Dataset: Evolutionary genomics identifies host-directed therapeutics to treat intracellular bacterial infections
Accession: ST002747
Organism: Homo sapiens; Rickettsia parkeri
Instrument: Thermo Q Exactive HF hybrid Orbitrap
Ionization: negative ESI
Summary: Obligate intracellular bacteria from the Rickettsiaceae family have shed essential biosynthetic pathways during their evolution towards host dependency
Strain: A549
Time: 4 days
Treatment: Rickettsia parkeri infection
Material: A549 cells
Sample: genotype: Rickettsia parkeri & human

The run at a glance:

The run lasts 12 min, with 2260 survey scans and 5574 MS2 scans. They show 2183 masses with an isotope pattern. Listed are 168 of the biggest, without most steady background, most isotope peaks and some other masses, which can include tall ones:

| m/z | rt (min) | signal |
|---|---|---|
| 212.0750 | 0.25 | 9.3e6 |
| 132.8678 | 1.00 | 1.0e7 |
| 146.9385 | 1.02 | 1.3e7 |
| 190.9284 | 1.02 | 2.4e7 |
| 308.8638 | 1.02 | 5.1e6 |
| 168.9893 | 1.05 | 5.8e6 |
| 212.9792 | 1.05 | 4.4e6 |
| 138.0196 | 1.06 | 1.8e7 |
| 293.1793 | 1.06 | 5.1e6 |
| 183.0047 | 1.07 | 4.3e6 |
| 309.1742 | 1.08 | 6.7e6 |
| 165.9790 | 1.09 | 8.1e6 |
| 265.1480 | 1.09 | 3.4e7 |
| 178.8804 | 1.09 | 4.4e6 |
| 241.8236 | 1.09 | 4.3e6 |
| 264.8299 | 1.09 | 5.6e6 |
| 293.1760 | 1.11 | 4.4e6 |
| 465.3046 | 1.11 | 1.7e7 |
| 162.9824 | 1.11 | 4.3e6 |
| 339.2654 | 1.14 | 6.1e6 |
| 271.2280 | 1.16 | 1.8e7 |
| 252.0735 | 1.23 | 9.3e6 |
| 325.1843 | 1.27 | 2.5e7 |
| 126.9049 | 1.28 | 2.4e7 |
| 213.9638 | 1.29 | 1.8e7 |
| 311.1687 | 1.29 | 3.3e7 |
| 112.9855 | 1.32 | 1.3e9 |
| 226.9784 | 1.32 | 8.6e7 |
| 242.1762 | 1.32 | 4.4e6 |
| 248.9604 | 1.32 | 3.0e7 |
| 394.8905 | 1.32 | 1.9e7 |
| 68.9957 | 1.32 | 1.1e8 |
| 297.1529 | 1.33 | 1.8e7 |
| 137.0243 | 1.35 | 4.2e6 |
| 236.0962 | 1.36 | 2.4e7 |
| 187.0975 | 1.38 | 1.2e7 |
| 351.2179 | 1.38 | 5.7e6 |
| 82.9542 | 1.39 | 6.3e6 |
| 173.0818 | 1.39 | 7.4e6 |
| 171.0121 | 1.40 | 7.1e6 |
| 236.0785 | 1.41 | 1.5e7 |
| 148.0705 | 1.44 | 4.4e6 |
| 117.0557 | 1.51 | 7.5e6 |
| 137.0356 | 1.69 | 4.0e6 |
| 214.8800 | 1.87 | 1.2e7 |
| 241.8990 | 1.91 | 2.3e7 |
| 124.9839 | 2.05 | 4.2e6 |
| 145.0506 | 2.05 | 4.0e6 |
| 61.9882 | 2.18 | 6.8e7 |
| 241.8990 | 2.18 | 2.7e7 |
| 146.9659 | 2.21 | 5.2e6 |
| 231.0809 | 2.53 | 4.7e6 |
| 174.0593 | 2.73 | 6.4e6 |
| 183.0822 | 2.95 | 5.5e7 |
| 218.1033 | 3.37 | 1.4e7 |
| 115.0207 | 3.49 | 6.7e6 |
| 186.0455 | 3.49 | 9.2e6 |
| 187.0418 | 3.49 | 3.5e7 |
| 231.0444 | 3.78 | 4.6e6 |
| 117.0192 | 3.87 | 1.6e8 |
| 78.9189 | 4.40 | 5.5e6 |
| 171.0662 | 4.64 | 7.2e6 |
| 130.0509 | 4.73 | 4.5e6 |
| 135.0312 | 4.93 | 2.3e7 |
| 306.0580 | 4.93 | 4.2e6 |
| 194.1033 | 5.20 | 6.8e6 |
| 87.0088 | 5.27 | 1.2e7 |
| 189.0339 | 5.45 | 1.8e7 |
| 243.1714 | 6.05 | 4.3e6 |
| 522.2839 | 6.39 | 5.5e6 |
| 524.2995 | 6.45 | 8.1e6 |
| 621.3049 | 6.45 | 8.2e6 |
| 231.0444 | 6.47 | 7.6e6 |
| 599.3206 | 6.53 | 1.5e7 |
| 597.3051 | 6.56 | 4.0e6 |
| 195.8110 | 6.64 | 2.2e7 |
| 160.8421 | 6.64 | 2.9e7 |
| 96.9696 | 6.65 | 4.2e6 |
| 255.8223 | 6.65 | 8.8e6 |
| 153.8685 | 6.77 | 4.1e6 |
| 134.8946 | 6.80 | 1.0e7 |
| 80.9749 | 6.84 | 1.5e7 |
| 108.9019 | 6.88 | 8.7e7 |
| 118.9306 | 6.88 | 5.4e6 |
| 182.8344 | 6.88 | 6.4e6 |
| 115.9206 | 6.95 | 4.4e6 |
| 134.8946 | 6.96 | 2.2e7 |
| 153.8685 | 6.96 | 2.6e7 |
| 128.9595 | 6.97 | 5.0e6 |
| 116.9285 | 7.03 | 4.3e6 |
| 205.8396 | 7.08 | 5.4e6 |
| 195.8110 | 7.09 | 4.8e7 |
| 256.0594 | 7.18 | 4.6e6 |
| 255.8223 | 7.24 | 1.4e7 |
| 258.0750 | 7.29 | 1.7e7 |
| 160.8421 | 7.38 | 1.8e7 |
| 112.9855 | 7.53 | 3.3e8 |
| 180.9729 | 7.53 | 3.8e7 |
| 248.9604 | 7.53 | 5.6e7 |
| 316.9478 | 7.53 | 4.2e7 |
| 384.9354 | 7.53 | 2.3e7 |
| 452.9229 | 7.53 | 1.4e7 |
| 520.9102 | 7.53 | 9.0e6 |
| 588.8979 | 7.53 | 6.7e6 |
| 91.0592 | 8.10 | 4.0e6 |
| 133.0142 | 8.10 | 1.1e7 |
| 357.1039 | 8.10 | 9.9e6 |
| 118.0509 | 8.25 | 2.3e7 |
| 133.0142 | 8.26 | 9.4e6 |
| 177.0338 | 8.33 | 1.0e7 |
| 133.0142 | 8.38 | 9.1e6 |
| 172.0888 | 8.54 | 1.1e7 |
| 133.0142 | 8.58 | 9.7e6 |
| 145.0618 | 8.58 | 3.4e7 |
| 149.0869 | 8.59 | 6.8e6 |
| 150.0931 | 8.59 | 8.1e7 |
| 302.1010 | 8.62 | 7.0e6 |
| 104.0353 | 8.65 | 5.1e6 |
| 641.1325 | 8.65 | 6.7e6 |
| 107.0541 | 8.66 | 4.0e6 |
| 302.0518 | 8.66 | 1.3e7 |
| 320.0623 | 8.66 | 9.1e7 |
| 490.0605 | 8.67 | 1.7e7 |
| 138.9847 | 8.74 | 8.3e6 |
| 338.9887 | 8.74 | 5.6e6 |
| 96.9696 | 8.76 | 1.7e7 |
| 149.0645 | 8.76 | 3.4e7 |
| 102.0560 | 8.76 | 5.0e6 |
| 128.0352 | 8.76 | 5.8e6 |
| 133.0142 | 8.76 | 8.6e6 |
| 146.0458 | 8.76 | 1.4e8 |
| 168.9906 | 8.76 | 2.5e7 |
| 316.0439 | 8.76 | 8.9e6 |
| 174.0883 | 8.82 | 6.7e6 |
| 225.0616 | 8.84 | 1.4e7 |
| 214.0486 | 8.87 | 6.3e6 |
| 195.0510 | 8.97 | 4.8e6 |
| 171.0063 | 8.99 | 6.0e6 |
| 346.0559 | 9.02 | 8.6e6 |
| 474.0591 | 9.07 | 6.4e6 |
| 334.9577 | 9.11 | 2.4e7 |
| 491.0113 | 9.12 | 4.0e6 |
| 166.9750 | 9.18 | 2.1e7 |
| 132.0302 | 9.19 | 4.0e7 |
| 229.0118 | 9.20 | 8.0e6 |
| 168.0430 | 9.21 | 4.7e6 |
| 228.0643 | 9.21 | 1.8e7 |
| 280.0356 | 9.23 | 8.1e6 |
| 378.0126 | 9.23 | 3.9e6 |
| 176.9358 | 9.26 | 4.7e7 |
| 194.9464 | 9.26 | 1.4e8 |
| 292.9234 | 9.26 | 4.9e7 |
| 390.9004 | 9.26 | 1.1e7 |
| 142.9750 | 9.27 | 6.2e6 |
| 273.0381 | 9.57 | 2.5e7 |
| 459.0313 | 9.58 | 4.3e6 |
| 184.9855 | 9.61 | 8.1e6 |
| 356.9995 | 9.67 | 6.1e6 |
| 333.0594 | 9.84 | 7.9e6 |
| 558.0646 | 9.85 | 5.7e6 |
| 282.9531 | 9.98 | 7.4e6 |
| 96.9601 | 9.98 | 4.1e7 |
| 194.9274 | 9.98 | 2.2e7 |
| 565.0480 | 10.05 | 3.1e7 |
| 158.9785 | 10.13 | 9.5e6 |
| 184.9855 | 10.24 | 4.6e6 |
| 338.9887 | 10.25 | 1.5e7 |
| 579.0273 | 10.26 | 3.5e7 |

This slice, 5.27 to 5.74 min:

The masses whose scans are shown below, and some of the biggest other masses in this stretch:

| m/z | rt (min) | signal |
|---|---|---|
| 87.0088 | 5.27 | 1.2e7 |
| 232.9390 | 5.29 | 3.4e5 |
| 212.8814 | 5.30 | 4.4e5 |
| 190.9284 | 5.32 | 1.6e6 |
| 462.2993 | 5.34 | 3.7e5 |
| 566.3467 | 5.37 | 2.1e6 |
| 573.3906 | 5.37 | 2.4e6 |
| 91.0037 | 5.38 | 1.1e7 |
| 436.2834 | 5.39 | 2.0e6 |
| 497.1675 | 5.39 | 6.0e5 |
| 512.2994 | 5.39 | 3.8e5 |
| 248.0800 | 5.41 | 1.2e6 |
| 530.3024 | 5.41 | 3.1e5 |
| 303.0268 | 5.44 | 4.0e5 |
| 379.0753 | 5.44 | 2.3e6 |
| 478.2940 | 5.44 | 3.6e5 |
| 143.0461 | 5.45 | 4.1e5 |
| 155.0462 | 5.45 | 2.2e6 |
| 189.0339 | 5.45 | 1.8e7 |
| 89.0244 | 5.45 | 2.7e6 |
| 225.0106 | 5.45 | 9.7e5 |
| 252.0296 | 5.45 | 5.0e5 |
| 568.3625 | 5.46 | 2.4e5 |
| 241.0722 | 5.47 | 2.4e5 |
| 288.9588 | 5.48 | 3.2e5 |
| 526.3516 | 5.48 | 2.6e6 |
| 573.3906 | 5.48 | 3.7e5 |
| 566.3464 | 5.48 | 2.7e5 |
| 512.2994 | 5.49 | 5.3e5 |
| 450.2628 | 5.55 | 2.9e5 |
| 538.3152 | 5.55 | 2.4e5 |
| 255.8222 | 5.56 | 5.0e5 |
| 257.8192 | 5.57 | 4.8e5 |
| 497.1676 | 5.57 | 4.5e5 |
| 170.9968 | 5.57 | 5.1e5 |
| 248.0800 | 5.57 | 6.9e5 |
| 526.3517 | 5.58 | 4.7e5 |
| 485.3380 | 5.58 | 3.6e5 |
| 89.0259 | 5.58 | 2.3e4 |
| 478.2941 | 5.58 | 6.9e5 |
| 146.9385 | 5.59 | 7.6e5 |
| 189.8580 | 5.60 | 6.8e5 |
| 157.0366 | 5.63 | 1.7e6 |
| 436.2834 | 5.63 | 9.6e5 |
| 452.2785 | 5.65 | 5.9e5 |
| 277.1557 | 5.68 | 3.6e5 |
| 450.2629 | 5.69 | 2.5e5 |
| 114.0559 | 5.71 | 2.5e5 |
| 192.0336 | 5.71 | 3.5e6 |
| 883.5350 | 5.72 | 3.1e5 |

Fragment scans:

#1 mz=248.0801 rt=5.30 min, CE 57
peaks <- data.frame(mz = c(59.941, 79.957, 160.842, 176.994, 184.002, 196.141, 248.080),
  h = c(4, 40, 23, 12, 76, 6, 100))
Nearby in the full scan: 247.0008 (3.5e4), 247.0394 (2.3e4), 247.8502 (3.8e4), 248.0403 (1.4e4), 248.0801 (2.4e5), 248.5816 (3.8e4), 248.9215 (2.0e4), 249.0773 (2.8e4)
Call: Reads as multiply charged ion. Another ion of the same compound would help confirm this.

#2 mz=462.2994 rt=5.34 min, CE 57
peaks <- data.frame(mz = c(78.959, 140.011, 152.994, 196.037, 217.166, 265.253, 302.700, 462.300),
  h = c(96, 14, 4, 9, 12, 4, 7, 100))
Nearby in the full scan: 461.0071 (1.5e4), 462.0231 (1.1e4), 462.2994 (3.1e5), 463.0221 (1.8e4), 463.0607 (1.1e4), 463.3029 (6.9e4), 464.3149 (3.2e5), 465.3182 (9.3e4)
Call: Ion C23H45NO6P-, likely [M-H]- of C23H46NO6P; structure open.
Peaks:
  78.959: O3P-
  140.011: C2H7NO4P-
  196.037: C5H11NO5P-
  265.253: C18H33O-
  462.300: C23H45NO6P- precursor

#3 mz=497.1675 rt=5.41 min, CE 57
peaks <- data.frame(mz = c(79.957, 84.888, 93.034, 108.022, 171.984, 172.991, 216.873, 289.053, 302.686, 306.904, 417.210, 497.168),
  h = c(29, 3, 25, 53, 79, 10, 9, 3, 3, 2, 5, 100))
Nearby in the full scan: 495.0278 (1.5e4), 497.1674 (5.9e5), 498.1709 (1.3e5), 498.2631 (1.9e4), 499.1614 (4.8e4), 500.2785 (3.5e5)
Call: Ion C24H33O7S2-, likely [M-H]- of C24H34O7S2; structure open.
Candidates for C24H34O7S2 [M-H]-, with the chance of each:
  0.22 4-dodecyl-2-(4-sulfophenoxy)benzenesulfonic acid, CCCCCCCCCCCCc1ccc(S(=O)(=O)O)c(Oc2ccc(S(=O)(=O)O)cc2)c1
  0.07 2-dodecyl-4-(4-sulfophenoxy)benzenesulfonic acid, CCCCCCCCCCCCc1cc(Oc2ccc(S(=O)(=O)O)cc2)ccc1S(=O)(=O)O
  0.07 2-dodecyl-6-(4-sulfophenoxy)benzenesulfonic acid, CCCCCCCCCCCCc1cccc(Oc2ccc(S(=O)(=O)O)cc2)c1S(=O)(=O)O
  0.05 2-dodecyl-3-(2-sulfophenoxy)benzenesulfonic acid, CCCCCCCCCCCCc1c(Oc2ccccc2S(=O)(=O)O)cccc1S(=O)(=O)O
  0.04 5-dodecyl-2-(4-sulfophenoxy)benzenesulfonic acid, CCCCCCCCCCCCc1ccc(Oc2ccc(S(=O)(=O)O)cc2)c(S(=O)(=O)O)c1
  0.55 not listed
Peaks:
  93.034: C6H5O-
  108.022: C6H4O2-•
  171.984: C6H4O4S-•
  172.991: C6H5O4S-
  417.210: C24H33O4S- loss of SO3
  497.168: C24H33O7S2- precursor

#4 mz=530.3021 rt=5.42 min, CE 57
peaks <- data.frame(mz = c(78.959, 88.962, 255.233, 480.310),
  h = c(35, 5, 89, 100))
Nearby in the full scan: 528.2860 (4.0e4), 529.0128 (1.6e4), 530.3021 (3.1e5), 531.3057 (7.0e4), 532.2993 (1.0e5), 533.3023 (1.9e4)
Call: Composition C24H50ClNO7P-; not identified further. Likely class: Glycerophospholipids.
Peaks:
  255.233: C16H31O2-

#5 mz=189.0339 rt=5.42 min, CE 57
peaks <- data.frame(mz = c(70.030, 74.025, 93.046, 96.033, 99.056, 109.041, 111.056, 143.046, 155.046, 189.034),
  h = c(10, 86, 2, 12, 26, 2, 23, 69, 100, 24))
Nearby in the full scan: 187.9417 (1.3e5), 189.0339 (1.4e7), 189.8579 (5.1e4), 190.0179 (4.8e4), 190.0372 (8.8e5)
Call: Composition C6H9N2O3S-; not identified further.
Peaks:
  70.030: C3H4NO-
  74.025: C2H4NO2-
  96.033: C4H4N2O-•
  99.056: C4H7N2O- loss of C2H2O2S
  111.056: C5H7N2O- loss of CH2O2S
  143.046: C5H7N2O3- loss of CH2S
  155.046: C6H7N2O3- loss of H2S
  189.034: C6H9N2O3S- precursor

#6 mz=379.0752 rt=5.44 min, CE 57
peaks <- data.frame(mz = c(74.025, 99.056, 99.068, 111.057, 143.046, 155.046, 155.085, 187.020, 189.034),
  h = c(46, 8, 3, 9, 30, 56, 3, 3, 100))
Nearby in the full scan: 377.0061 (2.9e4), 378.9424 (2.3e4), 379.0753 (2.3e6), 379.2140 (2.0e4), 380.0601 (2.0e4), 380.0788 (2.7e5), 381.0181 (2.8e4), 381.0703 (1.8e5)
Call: Appears at about the same time as scan 5, and the two masses fit one molecule, C6H10N2O3S, as [M-H]- there and [2M-H]- here. That would make the ion C12H19N4O6S2-.
Peaks:
  74.025: C2H4NO2-
  99.056: C4H7N2O-
  111.057: C5H7N2O-
  143.046: C5H7N2O3-
  155.046: C6H7N2O3-
  189.034: C6H9N2O3S-

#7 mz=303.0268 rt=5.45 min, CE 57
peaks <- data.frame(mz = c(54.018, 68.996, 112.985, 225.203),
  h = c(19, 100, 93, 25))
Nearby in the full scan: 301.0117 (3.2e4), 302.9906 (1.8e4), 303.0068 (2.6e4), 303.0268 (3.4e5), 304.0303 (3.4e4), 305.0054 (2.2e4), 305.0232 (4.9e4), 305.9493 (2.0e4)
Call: Comes out with scan 5, and the two masses fit one molecule, C6H10N2O3S, as [M-H]- there and [M+CF3COO]- here. The ion is then C8H10F3N2O5S-.
Peaks:
  68.996: CF3-
  112.985: C2F3O2-

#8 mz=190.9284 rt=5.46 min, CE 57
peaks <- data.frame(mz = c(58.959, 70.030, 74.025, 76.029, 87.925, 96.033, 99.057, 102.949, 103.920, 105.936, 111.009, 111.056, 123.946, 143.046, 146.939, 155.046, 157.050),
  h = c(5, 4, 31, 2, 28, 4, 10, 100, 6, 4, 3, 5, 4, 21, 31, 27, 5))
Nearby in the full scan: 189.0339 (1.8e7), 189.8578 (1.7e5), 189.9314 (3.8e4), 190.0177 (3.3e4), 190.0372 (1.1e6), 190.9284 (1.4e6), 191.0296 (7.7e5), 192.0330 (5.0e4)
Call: Reads as iron adduct ion (FeC3H3O6-).

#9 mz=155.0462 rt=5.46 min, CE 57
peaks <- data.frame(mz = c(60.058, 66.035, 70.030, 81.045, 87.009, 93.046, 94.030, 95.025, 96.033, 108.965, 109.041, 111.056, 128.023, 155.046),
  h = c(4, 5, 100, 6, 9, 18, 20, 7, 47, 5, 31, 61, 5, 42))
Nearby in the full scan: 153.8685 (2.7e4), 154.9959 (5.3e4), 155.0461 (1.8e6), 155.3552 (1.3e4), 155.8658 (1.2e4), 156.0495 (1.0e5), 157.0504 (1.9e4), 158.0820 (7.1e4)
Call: Appears at about the same time as scan 5, whose fragments include this mass, so it may be a piece formed before the scan. From this scan alone: Composition C6H7N2O3-; not identified further.
Peaks:
  66.035: C4H4N- loss of C2H3NO3
  70.030: C3H4NO- loss of C3H3NO2
  81.045: C4H5N2- loss of C2H2O3
  87.009: C3H3O3- loss of C3H4N2
  93.046: C5H5N2- loss of CH2O3
  94.030: C5H4NO- loss of CH3NO2
  95.025: C4H3N2O- loss of C2H4O2
  96.033: C4H4N2O-•
  109.041: C5H5N2O- loss of CH2O2
  111.056: C5H7N2O- loss of CO2
  155.046: C6H7N2O3- precursor

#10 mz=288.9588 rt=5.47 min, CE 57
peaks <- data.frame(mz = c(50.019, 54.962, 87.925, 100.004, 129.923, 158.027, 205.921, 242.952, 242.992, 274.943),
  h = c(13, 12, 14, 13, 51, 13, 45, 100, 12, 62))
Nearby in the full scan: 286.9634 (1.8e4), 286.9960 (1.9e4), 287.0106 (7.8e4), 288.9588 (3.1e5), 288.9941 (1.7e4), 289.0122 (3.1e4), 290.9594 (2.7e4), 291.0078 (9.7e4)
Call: Reads as inorganic or metal-containing ion.

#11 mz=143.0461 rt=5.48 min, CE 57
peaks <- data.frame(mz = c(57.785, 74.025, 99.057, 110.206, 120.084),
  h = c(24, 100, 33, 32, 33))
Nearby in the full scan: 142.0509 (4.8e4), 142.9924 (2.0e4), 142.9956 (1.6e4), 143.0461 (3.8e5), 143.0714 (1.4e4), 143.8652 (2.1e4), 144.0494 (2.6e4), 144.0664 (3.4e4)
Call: Comes out with scan 5, which has this ion among its fragments, so it may be a piece broken off in the ion source. Without that clue: Ion C5H7N2O3-, likely [M-H]- of C5H8N2O3; structure open.
Candidates for C5H8N2O3 [M-H]-, with the chance of each:
  0.08 6-oxo-1,3-diazinane-4-carboxylic acid, O=C1CC(C(=O)O)NCN1
  0.06 NC=CC(=O)NCC(=O)O (in silico)
  0.05 6-oxopiperazine-2-carboxylic acid, O=C1CNCC(C(=O)O)N1
  0.81 not listed
Peaks:
  74.025: C2H4NO2- loss of C3H3NO
  99.057: C4H7N2O- loss of CO2

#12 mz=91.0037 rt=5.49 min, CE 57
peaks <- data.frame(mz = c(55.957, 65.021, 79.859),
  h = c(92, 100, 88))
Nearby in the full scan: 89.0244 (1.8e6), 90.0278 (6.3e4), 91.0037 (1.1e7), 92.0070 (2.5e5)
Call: Best ion formula, uncertain: C2H3O4-. A better scan would help confirm this. Some main peaks are unassigned, so the spectrum may be mixed.

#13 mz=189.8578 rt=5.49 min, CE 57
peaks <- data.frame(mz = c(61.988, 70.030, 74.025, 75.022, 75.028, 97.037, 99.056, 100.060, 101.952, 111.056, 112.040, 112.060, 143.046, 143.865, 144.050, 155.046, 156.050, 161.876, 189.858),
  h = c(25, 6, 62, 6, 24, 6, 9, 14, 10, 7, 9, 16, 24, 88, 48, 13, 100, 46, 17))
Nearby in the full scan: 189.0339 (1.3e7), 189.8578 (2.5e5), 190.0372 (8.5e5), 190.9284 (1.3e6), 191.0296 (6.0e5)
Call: No formula scored well. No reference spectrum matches. The spectrum may be mixed.

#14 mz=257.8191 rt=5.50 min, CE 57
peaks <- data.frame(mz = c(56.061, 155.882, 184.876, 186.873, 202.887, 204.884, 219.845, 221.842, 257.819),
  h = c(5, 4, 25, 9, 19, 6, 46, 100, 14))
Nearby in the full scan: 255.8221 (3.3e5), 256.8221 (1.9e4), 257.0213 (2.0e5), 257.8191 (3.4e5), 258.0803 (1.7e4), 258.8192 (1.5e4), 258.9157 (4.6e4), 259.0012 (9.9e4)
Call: Reads as inorganic or metal-containing ion.

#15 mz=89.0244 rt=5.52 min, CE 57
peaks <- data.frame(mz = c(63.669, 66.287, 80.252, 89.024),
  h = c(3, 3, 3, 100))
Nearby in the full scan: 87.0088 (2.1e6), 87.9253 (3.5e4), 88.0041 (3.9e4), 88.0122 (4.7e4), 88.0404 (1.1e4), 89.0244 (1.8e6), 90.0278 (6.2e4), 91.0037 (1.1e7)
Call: Composition C3H5O3-; not identified further. A better scan would help confirm this.

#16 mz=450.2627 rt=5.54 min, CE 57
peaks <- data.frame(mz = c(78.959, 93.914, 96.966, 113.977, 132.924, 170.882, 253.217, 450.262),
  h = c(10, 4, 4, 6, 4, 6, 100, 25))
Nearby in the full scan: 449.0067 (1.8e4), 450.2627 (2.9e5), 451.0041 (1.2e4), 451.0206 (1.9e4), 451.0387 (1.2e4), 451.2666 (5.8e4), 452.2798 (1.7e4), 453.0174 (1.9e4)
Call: Likely the lipid LPE 16:1 (C21H42NO7P, [M-H]-).
Peaks:
  78.959: O3P-
  253.217: C16H29O2-
  450.262: C21H41NO7P- precursor

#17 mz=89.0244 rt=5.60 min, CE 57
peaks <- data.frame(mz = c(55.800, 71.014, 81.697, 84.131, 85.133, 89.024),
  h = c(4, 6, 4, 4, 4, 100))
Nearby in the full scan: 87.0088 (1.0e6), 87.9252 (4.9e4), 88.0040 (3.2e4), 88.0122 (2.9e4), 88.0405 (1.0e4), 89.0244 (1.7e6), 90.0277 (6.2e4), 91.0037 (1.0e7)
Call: Composition C3H5O3-; not identified further. A better scan would help confirm this.

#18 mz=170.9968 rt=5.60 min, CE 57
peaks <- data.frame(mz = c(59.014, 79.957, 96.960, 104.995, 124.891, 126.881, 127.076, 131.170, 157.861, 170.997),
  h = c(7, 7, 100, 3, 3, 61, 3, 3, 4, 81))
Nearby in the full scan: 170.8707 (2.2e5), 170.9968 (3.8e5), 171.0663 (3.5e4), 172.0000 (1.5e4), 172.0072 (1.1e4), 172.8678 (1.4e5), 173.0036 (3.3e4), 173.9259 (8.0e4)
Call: Composition C3H7O6S-; not identified further.
Peaks:
  59.014: C2H3O2-
  96.960: HO4S- loss of C3H6O2
  170.997: C3H7O6S- precursor

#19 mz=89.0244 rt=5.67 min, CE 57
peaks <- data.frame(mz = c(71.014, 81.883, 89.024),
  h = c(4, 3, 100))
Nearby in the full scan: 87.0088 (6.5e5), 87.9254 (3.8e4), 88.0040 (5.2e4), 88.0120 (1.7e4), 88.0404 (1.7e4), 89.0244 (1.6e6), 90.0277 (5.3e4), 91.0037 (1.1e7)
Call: Ion C3H5O3-, likely [M-H]- of C3H6O3; structure open. A better scan would help confirm this.
Candidates for C3H6O3 [M-H]-, with the chance of each:
  0.26 Dihydroxyacetone, O=C(CO)CO
  0.08 Glyceraldehyde, O=CC(O)CO
  0.06 prop-2-ene-1,1,2-triol, C=C(O)C(O)O
  0.06 Methoxyacetic acid, COCC(=O)O
  0.54 not listed
Peaks:
  71.014: C3H3O2- loss of H2O
  89.024: C3H5O3- precursor

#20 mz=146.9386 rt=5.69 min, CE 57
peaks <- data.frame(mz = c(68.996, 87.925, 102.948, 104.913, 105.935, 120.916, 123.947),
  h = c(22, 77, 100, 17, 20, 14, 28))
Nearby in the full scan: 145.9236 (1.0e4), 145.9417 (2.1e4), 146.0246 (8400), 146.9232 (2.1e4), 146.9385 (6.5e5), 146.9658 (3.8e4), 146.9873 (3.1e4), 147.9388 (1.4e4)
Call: Reads as inorganic or metal-containing ion.

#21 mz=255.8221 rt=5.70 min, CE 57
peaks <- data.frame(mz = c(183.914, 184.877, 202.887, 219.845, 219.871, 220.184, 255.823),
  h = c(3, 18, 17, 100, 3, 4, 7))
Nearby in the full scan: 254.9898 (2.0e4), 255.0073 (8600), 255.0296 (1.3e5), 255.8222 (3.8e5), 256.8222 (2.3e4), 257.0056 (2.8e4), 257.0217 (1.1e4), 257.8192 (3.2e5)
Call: Reads as inorganic or metal-containing ion.

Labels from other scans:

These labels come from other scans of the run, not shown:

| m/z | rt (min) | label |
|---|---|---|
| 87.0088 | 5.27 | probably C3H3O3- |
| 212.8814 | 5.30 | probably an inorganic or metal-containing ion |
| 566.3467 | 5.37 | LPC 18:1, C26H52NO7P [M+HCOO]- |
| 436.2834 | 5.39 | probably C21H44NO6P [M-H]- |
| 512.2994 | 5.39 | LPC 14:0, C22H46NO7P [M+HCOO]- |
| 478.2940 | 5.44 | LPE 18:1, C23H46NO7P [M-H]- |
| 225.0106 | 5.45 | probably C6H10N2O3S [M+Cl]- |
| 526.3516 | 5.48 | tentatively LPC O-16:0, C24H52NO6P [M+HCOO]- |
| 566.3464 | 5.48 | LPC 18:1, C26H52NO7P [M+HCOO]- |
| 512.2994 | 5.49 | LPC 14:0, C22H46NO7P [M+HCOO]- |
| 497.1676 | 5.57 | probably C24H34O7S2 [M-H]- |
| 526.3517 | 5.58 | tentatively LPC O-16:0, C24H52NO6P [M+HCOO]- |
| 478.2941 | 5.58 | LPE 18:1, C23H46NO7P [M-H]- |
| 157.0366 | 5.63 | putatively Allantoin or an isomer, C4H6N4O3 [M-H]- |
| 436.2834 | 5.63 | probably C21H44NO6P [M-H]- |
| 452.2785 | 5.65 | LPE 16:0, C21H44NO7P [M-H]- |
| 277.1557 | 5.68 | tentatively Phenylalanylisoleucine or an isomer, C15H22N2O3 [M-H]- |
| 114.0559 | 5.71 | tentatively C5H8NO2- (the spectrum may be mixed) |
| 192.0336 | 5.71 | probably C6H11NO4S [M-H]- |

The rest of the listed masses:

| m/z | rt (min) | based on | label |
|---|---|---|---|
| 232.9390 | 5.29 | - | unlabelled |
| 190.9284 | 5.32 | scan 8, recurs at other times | probably an iron adduct ion (perhaps background, or a peak's tail) |
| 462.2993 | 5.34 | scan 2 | probably C23H46NO6P [M-H]- |
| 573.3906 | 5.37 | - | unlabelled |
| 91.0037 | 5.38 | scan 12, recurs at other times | tentatively C2H3O4- (the spectrum may be mixed) (perhaps background, or a peak's tail) |
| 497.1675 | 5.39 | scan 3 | probably C24H34O7S2 [M-H]- |
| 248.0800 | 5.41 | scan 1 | probably a multiply charged ion |
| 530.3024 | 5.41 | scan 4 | C24H50ClNO7P- |
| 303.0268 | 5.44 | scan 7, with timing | probably [M+CF3COO]- of the molecule that gives 225.0106 (C6H10N2O3S) |
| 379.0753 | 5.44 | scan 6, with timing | probably [2M-H]- of the molecule that gives 225.0106 (C6H10N2O3S) |
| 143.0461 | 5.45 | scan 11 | probably C5H8N2O3 [M-H]- |
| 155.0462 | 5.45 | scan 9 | C6H7N2O3- |
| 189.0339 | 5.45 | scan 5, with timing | probably [M-H]- of the molecule that gives 225.0106 (C6H10N2O3S) |
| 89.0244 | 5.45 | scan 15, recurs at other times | probably C3H5O3- (perhaps background, or a peak's tail) |
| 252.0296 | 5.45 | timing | probably [M+NO3]- of the molecule that gives 225.0106 (C6H10N2O3S) |
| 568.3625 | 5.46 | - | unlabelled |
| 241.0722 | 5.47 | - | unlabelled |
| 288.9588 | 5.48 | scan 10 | probably an inorganic or metal-containing ion |
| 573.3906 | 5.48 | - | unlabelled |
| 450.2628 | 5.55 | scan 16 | likely LPE 16:1, C21H42NO7P [M-H]- |
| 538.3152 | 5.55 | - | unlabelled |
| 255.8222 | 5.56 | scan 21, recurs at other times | probably an inorganic or metal-containing ion (perhaps background, or a peak's tail) |
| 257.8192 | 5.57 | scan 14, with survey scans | probably an isotope peak of 255.8222 |
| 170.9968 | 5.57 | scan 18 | C3H7O6S- |
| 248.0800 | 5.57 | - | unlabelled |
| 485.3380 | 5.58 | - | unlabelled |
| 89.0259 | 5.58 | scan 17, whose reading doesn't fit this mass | unlabelled |
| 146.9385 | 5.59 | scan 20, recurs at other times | probably an inorganic or metal-containing ion (perhaps background, or a peak's tail) |
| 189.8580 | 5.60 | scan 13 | unlabelled |
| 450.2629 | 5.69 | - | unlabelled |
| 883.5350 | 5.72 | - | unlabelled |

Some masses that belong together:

- At 5.45 min, 5 masses probably come from one molecule, C6H10N2O3S: 225.0106 [M+Cl]-, 189.0339 [M-H]-, 252.0296 [M+NO3]-, 303.0268 [M+CF3COO]- and 379.0753 [2M-H]-.